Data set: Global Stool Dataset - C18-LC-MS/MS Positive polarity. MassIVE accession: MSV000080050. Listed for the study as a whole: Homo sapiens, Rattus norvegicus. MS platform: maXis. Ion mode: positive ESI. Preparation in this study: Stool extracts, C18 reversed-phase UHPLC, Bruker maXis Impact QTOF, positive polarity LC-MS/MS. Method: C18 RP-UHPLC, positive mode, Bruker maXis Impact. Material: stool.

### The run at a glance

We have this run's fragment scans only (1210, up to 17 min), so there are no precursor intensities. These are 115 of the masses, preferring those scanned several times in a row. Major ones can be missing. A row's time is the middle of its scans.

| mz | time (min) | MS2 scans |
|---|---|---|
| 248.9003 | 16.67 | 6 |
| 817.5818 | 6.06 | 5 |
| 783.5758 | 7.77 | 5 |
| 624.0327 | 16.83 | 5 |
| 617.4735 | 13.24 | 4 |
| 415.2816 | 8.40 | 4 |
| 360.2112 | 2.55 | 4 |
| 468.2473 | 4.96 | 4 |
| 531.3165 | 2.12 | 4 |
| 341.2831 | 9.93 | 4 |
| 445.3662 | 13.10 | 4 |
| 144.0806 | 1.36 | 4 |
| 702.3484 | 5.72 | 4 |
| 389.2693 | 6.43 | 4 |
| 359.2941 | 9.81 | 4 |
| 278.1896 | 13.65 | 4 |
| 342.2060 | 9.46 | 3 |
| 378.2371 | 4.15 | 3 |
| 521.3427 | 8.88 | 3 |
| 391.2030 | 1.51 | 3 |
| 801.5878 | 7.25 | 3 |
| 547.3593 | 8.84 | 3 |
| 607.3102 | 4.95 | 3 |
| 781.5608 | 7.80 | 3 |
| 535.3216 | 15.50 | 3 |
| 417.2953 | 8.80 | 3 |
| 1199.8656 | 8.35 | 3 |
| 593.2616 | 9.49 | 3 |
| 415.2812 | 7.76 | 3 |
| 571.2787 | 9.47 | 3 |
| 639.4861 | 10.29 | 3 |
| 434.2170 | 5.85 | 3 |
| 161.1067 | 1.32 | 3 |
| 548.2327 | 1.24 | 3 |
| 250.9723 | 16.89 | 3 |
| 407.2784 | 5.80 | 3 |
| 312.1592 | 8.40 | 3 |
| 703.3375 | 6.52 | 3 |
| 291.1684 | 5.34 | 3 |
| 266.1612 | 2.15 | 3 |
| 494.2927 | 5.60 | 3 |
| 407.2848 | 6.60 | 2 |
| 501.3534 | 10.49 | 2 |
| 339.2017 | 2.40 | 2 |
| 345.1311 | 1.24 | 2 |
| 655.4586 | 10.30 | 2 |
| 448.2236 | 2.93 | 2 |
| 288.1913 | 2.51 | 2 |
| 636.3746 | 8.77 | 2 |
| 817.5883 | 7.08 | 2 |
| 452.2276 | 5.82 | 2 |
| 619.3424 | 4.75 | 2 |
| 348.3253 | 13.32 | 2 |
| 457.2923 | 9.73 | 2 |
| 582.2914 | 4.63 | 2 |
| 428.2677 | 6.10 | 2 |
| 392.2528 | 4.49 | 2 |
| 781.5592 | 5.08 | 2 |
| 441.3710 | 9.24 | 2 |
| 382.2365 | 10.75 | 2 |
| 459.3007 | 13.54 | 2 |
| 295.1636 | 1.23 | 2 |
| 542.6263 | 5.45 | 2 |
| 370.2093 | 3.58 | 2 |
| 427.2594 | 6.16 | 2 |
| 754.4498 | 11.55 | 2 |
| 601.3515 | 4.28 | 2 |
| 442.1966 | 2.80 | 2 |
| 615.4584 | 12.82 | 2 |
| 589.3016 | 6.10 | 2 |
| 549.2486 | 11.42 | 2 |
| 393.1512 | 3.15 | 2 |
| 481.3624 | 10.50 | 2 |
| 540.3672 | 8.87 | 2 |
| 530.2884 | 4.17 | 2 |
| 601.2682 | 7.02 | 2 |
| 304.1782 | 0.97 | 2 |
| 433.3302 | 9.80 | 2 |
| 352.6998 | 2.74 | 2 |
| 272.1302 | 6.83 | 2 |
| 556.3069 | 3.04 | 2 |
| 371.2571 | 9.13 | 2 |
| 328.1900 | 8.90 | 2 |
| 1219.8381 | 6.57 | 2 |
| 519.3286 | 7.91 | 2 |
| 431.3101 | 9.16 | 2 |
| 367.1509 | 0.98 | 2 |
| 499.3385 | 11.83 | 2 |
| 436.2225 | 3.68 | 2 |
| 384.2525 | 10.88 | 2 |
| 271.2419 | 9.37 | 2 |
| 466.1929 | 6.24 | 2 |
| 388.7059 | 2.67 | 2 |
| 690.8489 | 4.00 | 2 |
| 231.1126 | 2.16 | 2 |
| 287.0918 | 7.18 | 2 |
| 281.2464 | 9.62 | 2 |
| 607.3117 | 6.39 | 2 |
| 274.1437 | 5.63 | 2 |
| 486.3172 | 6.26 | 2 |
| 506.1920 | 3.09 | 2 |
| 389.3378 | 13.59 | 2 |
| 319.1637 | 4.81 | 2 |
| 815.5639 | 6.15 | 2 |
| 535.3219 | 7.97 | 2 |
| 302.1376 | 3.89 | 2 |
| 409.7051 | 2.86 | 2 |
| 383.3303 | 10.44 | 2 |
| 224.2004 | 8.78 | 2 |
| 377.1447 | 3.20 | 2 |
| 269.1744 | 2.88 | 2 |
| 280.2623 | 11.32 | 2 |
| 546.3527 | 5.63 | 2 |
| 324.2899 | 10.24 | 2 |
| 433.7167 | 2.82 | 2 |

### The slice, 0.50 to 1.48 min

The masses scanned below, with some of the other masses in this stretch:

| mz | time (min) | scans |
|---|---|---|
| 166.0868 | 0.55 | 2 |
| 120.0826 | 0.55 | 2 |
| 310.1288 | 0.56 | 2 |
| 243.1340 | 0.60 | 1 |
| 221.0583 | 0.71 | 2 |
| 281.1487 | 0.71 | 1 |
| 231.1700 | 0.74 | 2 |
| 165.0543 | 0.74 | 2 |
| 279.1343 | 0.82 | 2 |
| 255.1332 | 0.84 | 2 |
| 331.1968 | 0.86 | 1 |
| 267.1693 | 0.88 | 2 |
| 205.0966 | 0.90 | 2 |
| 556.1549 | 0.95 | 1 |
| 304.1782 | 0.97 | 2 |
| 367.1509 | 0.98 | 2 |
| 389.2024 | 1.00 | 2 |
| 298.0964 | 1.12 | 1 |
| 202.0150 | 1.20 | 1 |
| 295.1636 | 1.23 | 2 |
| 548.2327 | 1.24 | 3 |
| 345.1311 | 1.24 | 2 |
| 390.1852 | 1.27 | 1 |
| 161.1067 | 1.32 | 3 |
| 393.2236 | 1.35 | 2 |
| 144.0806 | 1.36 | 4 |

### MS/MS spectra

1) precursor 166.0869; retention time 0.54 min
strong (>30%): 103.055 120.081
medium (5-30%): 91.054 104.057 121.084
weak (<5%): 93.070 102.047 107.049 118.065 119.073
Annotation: [M+H]+ of C9H11NO2: Phenylalanine, NC(Cc1ccccc1)C(=O)O. Estimated probability 0.92.
Possible structures for C9H11NO2 [M+H]+ (probability):
- Phenylalanine, NC(Cc1ccccc1)C(=O)O, p=0.92
- other, p=0.08
Assigned peaks:
- m/z 120.081 C8H10N+ phenylalanine immonium
- m/z 103.055 C8H7+ (loss of CH5NO2)
- m/z 91.054 C7H7+ benzyl/tropylium

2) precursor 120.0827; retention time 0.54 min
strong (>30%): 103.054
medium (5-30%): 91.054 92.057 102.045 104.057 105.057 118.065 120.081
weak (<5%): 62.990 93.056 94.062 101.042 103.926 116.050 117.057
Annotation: The ion is C8H10N+. Estimated probability 0.92.
Assigned peaks:
- m/z 120.081 C8H10N+ precursor
- m/z 103.054 C8H7+ (loss of NH3)
- m/z 91.054 C7H7+ (loss of CH3N)

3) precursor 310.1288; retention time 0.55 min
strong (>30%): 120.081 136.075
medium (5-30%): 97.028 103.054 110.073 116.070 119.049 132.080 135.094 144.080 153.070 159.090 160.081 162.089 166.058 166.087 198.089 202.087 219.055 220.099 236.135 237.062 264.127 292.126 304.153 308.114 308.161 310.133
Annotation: Ion formula probably C15H20NO6+. Estimated probability 0.54.
Assigned peaks:
- m/z 202.087 C12H12NO2+ (loss of C3H8O4)
- m/z 198.089 C13H12NO+
- m/z 166.087 C9H12NO2+ (loss of C6H8O4)
- m/z 153.070 C12H9+
- m/z 144.080 C10H10N+ (loss of C5H10O6)
- m/z 136.075 C8H10NO+ (loss of C7H10O5)
- m/z 132.080 C9H10N+ (loss of C6H10O6)
- m/z 120.081 C8H10N+ (loss of C7H10O6)
- m/z 119.049 C8H7O+ (loss of C7H13NO5)
- m/z 116.070 C5H10NO2+ (loss of C10H10O4)
- m/z 103.054 C8H7+
- m/z 97.028 C5H5O2+

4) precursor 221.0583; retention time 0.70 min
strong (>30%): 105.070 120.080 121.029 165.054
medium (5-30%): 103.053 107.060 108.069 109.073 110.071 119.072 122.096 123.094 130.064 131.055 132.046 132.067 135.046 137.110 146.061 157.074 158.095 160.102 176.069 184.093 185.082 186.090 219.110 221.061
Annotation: Ion C10H10ClN4+, likely [M+H]+ of C10H9ClN4; structure open. This scan alone may not settle the call. Estimated probability 0.76.
Assigned peaks:
- m/z 185.082 C10H9N4+ (loss of HCl)
- m/z 157.074 C10H9N2+ (loss of HClN2)
- m/z 130.064 C9H8N+ (loss of CH2ClN3)
- m/z 120.080 C8H10N+ (loss of C2ClN3)
- m/z 107.060 C6H7N2+ (loss of C4H3ClN2)
- m/z 105.070 C8H9+ (loss of C2HClN4)
- m/z 103.053 C8H7+ (loss of C2H3ClN4)

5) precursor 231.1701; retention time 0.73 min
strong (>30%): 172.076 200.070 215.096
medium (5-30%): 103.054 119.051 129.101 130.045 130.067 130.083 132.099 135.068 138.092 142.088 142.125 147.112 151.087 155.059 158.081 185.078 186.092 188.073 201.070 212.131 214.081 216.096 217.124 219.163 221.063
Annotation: Ion formula probably C11H23N2O3+. This scan alone may not settle the call. Much of the strong signal is not assigned to this ion.

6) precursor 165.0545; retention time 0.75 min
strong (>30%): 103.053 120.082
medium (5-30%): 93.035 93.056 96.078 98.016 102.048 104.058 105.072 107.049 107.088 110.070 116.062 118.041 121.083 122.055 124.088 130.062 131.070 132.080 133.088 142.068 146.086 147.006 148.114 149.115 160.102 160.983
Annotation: Unknown.

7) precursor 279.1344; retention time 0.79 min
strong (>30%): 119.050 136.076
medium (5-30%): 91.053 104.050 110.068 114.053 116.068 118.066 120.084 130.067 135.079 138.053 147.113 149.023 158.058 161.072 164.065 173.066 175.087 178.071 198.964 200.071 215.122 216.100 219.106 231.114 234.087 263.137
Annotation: Ion formula probably C14H19N2O4+. Estimated probability 0.54.
Assigned peaks:
- m/z 231.114 C13H15N2O2+ (loss of CH4O2)
- m/z 216.100 C13H14NO2+ (loss of CH5NO2)
- m/z 200.071 C12H10NO2+
- m/z 175.087 C10H11N2O+ (loss of C4H8O3)
- m/z 161.072 C9H9N2O+ (loss of C5H10O3)
- m/z 158.058 C10H8NO+ (loss of C4H11NO3)
- m/z 149.023 C8H5O3+ (loss of C6H14N2O)
- m/z 147.113 C6H15N2O2+ (loss of C8H4O2)
- m/z 136.076 C8H10NO+ (loss of C6H9NO3)
- m/z 135.079 C9H11O+ (loss of C5H8N2O3)
- m/z 119.050 C8H7O+ (loss of C6H12N2O3)
- m/z 118.066 C8H8N+ (loss of C6H11NO4)
- m/z 114.053 C5H8NO2+ (loss of C9H11NO2)
- m/z 104.050 C7H6N+ (loss of C7H13NO4)
- m/z 91.053 C7H7+ (loss of C7H12N2O4)

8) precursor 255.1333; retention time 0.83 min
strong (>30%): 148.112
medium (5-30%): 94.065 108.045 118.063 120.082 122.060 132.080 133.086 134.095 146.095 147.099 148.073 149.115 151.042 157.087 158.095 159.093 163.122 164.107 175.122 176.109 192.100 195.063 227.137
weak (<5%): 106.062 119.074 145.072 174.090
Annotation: Ion C12H19N2O4+, likely [M+H]+ of C12H18N2O4; structure open. Estimated probability 0.86.
Assigned peaks:
- m/z 227.137 C11H19N2O3+ (loss of CO)
- m/z 195.063 C10H11O4+ (loss of C2H8N2)
- m/z 192.100 C11H14NO2+ (loss of CH5NO2)
- m/z 175.122 C11H15N2+ (loss of CH4O4)
- m/z 174.090 C11H12NO+
- m/z 164.107 C10H14NO+ (loss of C2H5NO3)
- m/z 163.122 C10H15N2+ (loss of C2H4O4)
- m/z 159.093 C10H11N2+
- m/z 158.095 C11H12N+
- m/z 157.087 C8H13O3+ (loss of C4H6N2O)
- m/z 148.112 C10H14N+ (loss of C2H5NO4)
- m/z 147.099 C7H15O3+ (loss of C5H4N2O)
- m/z 146.095 C10H12N+ (loss of C2H7NO4)
- m/z 134.095 C9H12N+ (loss of C3H7NO4)
- m/z 133.086 C6H13O3+ (loss of C6H6N2O)
- m/z 132.080 C9H10N+ (loss of C3H9NO4)
- m/z 122.060 C7H8NO+ (loss of C5H11NO3)
- m/z 120.082 C8H10N+ (loss of C4H9NO4)
- m/z 118.063 C8H8N+ (loss of C4H11NO4)
- m/z 108.045 C6H6NO+ (loss of C6H13NO3)
- m/z 94.065 C6H8N+ (loss of C6H11NO4)

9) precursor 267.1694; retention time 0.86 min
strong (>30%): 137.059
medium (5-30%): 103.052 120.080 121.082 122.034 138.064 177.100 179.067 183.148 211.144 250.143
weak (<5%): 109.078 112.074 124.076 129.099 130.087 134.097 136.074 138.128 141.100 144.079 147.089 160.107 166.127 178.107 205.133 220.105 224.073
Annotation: Ion C14H23N2O3+, likely [M+H]+ of C14H22N2O3; structure open. Estimated probability 0.80. Class: Phenols.
Assigned peaks:
- m/z 250.143 C14H20NO3+ (loss of NH3)
- m/z 211.144 C11H19N2O2+ (loss of C3H4O)
- m/z 183.148 C10H19N2O+ (loss of C4H4O2)
- m/z 177.100 C10H13N2O+ (loss of C4H10O2)
- m/z 138.128 C9H16N+ (loss of C5H7NO3)
- m/z 137.059 C8H9O2+ (loss of C6H14N2O)
- m/z 134.097 C9H12N+ (loss of C5H11NO3)
- m/z 124.076 C7H10NO+ (loss of C7H13NO2)
- m/z 120.080 C8H10N+ (loss of C6H13NO3)
- m/z 103.052 C8H7+ (loss of C6H16N2O3)

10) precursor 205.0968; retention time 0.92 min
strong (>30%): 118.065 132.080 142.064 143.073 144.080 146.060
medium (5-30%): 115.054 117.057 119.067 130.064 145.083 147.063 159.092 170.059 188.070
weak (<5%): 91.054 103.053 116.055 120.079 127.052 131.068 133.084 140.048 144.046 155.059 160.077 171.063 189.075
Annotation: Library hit: Tryptophan; C11H12N2O2; [M+H]+; NC(Cc1c[nH]c2ccccc12)C(=O)O.
Assigned peaks:
- m/z 188.070 C11H10NO2+ (loss of NH3)
- m/z 170.059 C11H8NO+ (loss of H2O + NH3)
- m/z 159.092 C10H11N2+ tryptophan immonium
- m/z 146.060 C9H8NO+ (loss of C2H5NO)
- m/z 144.080 C10H10N+ (loss of CH3NO2)
- m/z 142.064 C10H8N+ (loss of CH5NO2)
- m/z 132.080 C9H10N+ (loss of C2H3NO2)
- m/z 130.064 C9H8N+ indolylmethyl (quinolinium)
- m/z 118.065 C8H8N+ (loss of C3H5NO2)
- m/z 115.054 C9H7+ (loss of C2H6N2O2)
- m/z 91.054 C7H7+ (loss of C4H6N2O2)

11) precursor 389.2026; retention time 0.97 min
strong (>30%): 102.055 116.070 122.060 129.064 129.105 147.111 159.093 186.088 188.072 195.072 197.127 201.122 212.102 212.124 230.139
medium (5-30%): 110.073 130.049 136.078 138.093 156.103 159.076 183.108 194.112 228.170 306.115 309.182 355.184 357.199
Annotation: Ion C16H29N4O7+, likely [M+H]+ of C16H28N4O7; structure open. This scan alone may not settle the call. Estimated probability 0.83.
Assigned peaks:
- m/z 230.139 C11H20NO4+ (loss of C5H9N3O3)
- m/z 228.170 C11H22N3O2+ (loss of C5H7NO5)
- m/z 212.124 C6H18N3O5+ (loss of C10H11NO2)
- m/z 212.102 C9H14N3O3+ (loss of C7H15NO4)
- m/z 201.122 C9H17N2O3+ (loss of C7H12N2O4)
- m/z 197.127 C10H17N2O2+ (loss of C6H12N2O5)
- m/z 195.072 C4H11N4O5+ (loss of C12H18O2)
- m/z 194.112 C6H16N3O4+ (loss of C10H13NO3)
- m/z 188.072 C11H10NO2+
- m/z 186.088 C7H12N3O3+
- m/z 183.108 C4H15N4O4+
- m/z 159.093 C10H11N2+
- m/z 159.076 C6H11N2O3+
- m/z 156.103 C8H14NO2+
- m/z 147.111 C6H15N2O2+
- m/z 130.049 C5H8NO3+
- m/z 129.064 C5H9N2O2+
- m/z 122.060 C7H8NO+
- m/z 116.070 C5H10NO2+
- m/z 102.055 C4H8NO2+

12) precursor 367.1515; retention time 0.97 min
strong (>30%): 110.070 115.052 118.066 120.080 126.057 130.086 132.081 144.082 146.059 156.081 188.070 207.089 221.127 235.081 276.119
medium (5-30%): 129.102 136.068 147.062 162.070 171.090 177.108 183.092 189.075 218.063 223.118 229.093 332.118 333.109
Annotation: Tentatively 1-beta-D-Glucopyranosyl-L-tryptophan, NC(Cc1cn(C2OC(CO)C(O)C(O)C2O)c2ccccc12)C(=O)O or a related isomer (C17H22N2O7, [M+H]+). This scan alone may not settle the call. Estimated probability 0.51.
Possible structures for C17H22N2O7 [M+H]+ (probability):
- 1-beta-D-Glucopyranosyl-L-tryptophan, NC(Cc1cn(C2OC(CO)C(O)C(O)C2O)c2ccccc12)C(=O)O, p=0.38
- other, p=0.62
Assigned peaks:
- m/z 333.109 C16H17N2O6+
- m/z 235.081 C9H15O7+ (loss of C8H8N2)
- m/z 223.118 C9H19O6+ (loss of C8H4N2O)
- m/z 221.127 C12H17N2O2+ (loss of C5H6O5)
- m/z 218.063 C8H12NO6+ (loss of C9H11NO)
- m/z 188.070 C11H10NO2+ (loss of C6H13NO5)
- m/z 183.092 C12H11N2+ (loss of C5H12O7)
- m/z 171.090 C11H11N2+ (loss of C6H12O7)
- m/z 156.081 C11H10N+
- m/z 146.059 C9H8NO+
- m/z 144.082 C10H10N+
- m/z 132.081 C9H10N+
- m/z 130.086 C6H12NO2+
- m/z 129.102 C6H13N2O+
- m/z 120.080 C8H10N+
- m/z 118.066 C8H8N+

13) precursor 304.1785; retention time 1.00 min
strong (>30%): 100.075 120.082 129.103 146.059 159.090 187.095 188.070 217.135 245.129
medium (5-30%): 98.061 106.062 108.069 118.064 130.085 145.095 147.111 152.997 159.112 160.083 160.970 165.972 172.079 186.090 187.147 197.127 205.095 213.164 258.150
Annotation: Ion formula probably C14H26NO6+. This scan alone may not settle the call.

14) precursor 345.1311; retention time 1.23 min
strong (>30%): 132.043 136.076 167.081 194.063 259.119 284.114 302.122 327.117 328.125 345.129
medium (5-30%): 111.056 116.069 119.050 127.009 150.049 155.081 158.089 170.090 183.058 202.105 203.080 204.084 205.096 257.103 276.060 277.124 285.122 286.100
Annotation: Low-mass fragments fit 116.069 C5H10NO2+, 111.056 C5H7N2O+.

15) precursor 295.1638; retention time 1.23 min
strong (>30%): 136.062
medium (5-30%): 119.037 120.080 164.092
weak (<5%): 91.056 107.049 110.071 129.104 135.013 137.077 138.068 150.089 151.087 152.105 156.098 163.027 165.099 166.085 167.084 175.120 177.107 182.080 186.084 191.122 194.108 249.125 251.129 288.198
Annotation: Ion formula probably C15H23N2O4+. This scan alone may not settle the call. Estimated probability 0.71.
Assigned peaks:
- m/z 164.092 C6H14NO4+ (loss of C9H9N)
- m/z 120.080 C8H10N+ (loss of C7H13NO4)

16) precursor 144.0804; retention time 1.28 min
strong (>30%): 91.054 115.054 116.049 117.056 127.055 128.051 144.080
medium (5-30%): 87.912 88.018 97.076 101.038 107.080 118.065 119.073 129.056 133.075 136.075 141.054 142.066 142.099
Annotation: The ion is C10H10N+. Estimated probability 0.99.
Assigned peaks:
- m/z 144.080 C10H10N+ precursor
- m/z 127.055 C10H7+ (loss of NH3)
- m/z 118.065 C8H8N+ (loss of C2H2)
- m/z 116.049 C8H6N+ (loss of C2H4)
- m/z 115.054 C9H7+ (loss of CH3N)
- m/z 101.038 C8H5+ (loss of C2H5N)
- m/z 91.054 C7H7+ (loss of C3H3N)

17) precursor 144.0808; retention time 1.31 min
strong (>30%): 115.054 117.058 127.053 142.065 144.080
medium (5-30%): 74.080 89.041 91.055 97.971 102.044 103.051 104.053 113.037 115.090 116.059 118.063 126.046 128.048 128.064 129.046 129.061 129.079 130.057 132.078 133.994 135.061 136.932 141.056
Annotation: The ion is C10H10N+. Estimated probability 1.00.
Assigned peaks:
- m/z 144.080 C10H10N+ precursor
- m/z 128.048 C9H6N+ (loss of CH4)
- m/z 127.053 C10H7+ (loss of NH3)
- m/z 115.054 C9H7+ (loss of CH3N)
- m/z 113.037 C9H5+ (loss of CH5N)
- m/z 91.055 C7H7+ (loss of C3H3N)

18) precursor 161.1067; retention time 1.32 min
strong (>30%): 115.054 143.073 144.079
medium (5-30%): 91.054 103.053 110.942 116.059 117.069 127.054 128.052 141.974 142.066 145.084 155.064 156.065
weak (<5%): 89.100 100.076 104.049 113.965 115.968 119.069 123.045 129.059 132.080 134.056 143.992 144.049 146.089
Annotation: Likely Tryptamine, NCCc1c[nH]c2ccccc12 (C10H12N2, [M+H]+). Estimated probability 0.81. Class: Indoles and derivatives.
Possible structures for C10H12N2 [M+H]+ (probability):
- Tryptamine, NCCc1c[nH]c2ccccc12, p=0.81
- other, p=0.19
Assigned peaks:
- m/z 144.079 C10H10N+ (loss of NH3)
- m/z 132.080 C9H10N+ (loss of CH3N)
- m/z 117.069 C9H9+ (loss of CH4N2)
- m/z 115.054 C9H7+ (loss of CH6N2)
- m/z 103.053 C8H7+ (loss of C2H6N2)
- m/z 91.054 C7H7+ (loss of C3H6N2)

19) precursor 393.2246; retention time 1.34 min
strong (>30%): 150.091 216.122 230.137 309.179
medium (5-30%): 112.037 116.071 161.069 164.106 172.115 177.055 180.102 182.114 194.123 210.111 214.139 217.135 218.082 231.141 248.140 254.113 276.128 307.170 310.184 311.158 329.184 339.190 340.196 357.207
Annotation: Ion C17H33N2O8+, likely [M+H]+ of C17H32N2O8; structure open. This scan alone may not settle the call. Estimated probability 0.85.
Assigned peaks:
- m/z 340.196 C14H30NO8+ (loss of C3H3N)
- m/z 339.190 C17H27N2O5+ (loss of 3 H2O)
- m/z 311.158 C15H23N2O5+
- m/z 309.179 C16H25N2O4+
- m/z 230.137 C11H20NO4+ (loss of C6H13NO4)
- m/z 216.122 C10H18NO4+ (loss of C7H15NO4)
- m/z 210.111 C11H16NO3+
- m/z 180.102 C10H14NO2+
- m/z 177.055 C10H9O3+
- m/z 164.106 C10H14NO+
- m/z 150.091 C9H12NO+
- m/z 116.071 C5H10NO2+

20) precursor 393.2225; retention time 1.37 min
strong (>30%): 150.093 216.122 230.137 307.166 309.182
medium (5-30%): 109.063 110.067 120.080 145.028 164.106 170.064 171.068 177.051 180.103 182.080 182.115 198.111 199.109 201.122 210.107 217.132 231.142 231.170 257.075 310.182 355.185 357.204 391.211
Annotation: Ion C17H33N2O8+, likely [M+H]+ of C17H32N2O8; structure open. Estimated probability 0.90. Class: Carboxylic acids and derivatives. This scan alone may not settle the call.
Assigned peaks:
- m/z 357.204 C17H29N2O6+ (loss of 2 H2O)
- m/z 309.182 C16H25N2O4+
- m/z 307.166 C16H23N2O4+
- m/z 231.170 C11H23N2O3+ (loss of C6H10O5)
- m/z 230.137 C11H20NO4+ (loss of C6H13NO4)
- m/z 216.122 C10H18NO4+ (loss of C7H15NO4)
- m/z 201.122 C9H17N2O3+ (loss of C8H16O5)
- m/z 198.111 C10H16NO3+ (loss of C7H17NO5)
- m/z 182.115 C10H16NO2+
- m/z 182.080 C9H12NO3+
- m/z 180.103 C10H14NO2+
- m/z 177.051 C5H9N2O5+
- m/z 164.106 C10H14NO+
- m/z 145.028 C9H5O2+
- m/z 120.080 C8H10N+
- m/z 109.063 C7H9O+

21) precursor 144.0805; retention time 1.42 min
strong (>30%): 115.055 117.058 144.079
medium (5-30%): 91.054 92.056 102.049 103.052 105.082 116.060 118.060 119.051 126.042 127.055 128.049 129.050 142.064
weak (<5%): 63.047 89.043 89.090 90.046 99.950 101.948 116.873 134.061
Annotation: Appears at about the same time as scan 18, and together they fit one molecule, C10H12N2, as [M+H]+ there and [M+H-NH3]+ here. That would make the ion C10H10N+.
Assigned peaks:
- m/z 144.079 C10H10N+ precursor
- m/z 128.049 C9H6N+ (loss of CH4)
- m/z 127.055 C10H7+ (loss of NH3)
- m/z 115.055 C9H7+ (loss of CH3N)
- m/z 91.054 C7H7+ (loss of C3H3N)

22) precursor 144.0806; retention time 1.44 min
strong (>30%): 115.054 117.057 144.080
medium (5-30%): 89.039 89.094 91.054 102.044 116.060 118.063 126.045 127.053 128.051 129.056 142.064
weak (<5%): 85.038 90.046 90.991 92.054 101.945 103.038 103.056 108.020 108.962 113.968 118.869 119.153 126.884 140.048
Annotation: Elutes with scan 18, and together they fit one molecule, C10H12N2, as [M+H]+ there and [M+H-NH3]+ here. The ion is then C10H10N+.
Assigned peaks:
- m/z 144.080 C10H10N+ precursor
- m/z 127.053 C10H7+ (loss of NH3)
- m/z 115.054 C9H7+ (loss of CH3N)
- m/z 91.054 C7H7+ (loss of C3H3N)
- m/z 89.039 C7H5+ (loss of C3H5N)

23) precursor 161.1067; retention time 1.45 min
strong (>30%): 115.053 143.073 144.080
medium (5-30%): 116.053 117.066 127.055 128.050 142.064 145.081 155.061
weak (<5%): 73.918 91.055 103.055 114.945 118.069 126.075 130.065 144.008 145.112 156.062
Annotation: Likely Tryptamine, NCCc1c[nH]c2ccccc12 (C10H12N2, [M+H]+). Estimated probability 0.82. Class: Indoles and derivatives.
Possible structures for C10H12N2 [M+H]+ (probability):
- Tryptamine, NCCc1c[nH]c2ccccc12, p=0.82
- other, p=0.18
Assigned peaks:
- m/z 144.080 C10H10N+ (loss of NH3)
- m/z 115.053 C9H7+ (loss of CH6N2)

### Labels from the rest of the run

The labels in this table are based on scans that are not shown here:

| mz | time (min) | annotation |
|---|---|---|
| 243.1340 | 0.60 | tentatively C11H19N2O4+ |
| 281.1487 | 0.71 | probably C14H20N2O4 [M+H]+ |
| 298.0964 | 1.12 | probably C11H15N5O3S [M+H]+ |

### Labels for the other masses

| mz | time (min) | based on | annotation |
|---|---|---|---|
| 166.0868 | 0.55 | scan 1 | Phenylalanine, C9H11NO2 [M+H]+ |
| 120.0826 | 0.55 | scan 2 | C8H10N+ |
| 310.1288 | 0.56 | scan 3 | tentatively C15H20NO6+ |
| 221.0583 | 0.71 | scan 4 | probably C10H9ClN4 [M+H]+ |
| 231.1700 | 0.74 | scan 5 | tentatively C11H23N2O3+ (the spectrum may be mixed) |
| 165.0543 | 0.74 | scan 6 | unknown |
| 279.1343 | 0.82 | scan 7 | tentatively C14H19N2O4+ |
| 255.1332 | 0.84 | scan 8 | probably C12H18N2O4 [M+H]+ |
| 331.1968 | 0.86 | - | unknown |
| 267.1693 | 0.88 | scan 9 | probably C14H22N2O3 [M+H]+ |
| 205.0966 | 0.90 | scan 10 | putatively Tryptophan, C11H12N2O2 [M+H]+ |
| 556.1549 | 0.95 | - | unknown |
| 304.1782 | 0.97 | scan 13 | tentatively C14H26NO6+ |
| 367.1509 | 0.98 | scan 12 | tentatively 1-beta-D-Glucopyranosyl-L-tryptophan or an isomer, C17H22N2O7 [M+H]+ |
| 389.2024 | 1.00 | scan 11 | probably C16H28N4O7 [M+H]+ |
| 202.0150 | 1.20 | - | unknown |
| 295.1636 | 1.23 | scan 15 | tentatively C15H23N2O4+ |
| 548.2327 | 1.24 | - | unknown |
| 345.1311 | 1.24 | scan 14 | unknown |
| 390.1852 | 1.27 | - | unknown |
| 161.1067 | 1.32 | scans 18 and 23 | likely Tryptamine, C10H12N2 [M+H]+ |
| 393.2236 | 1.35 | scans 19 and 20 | probably C17H32N2O8 [M+H]+ |
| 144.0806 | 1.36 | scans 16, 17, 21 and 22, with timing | probably [M+H-NH3]+ of the molecule that gives 161.1067 (likely Tryptamine) |

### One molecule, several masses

- At 1.32 min, 2 masses probably come from one molecule, likely Tryptamine (C10H12N2): 161.1067 [M+H]+ and 144.0806 [M+H-NH3]+.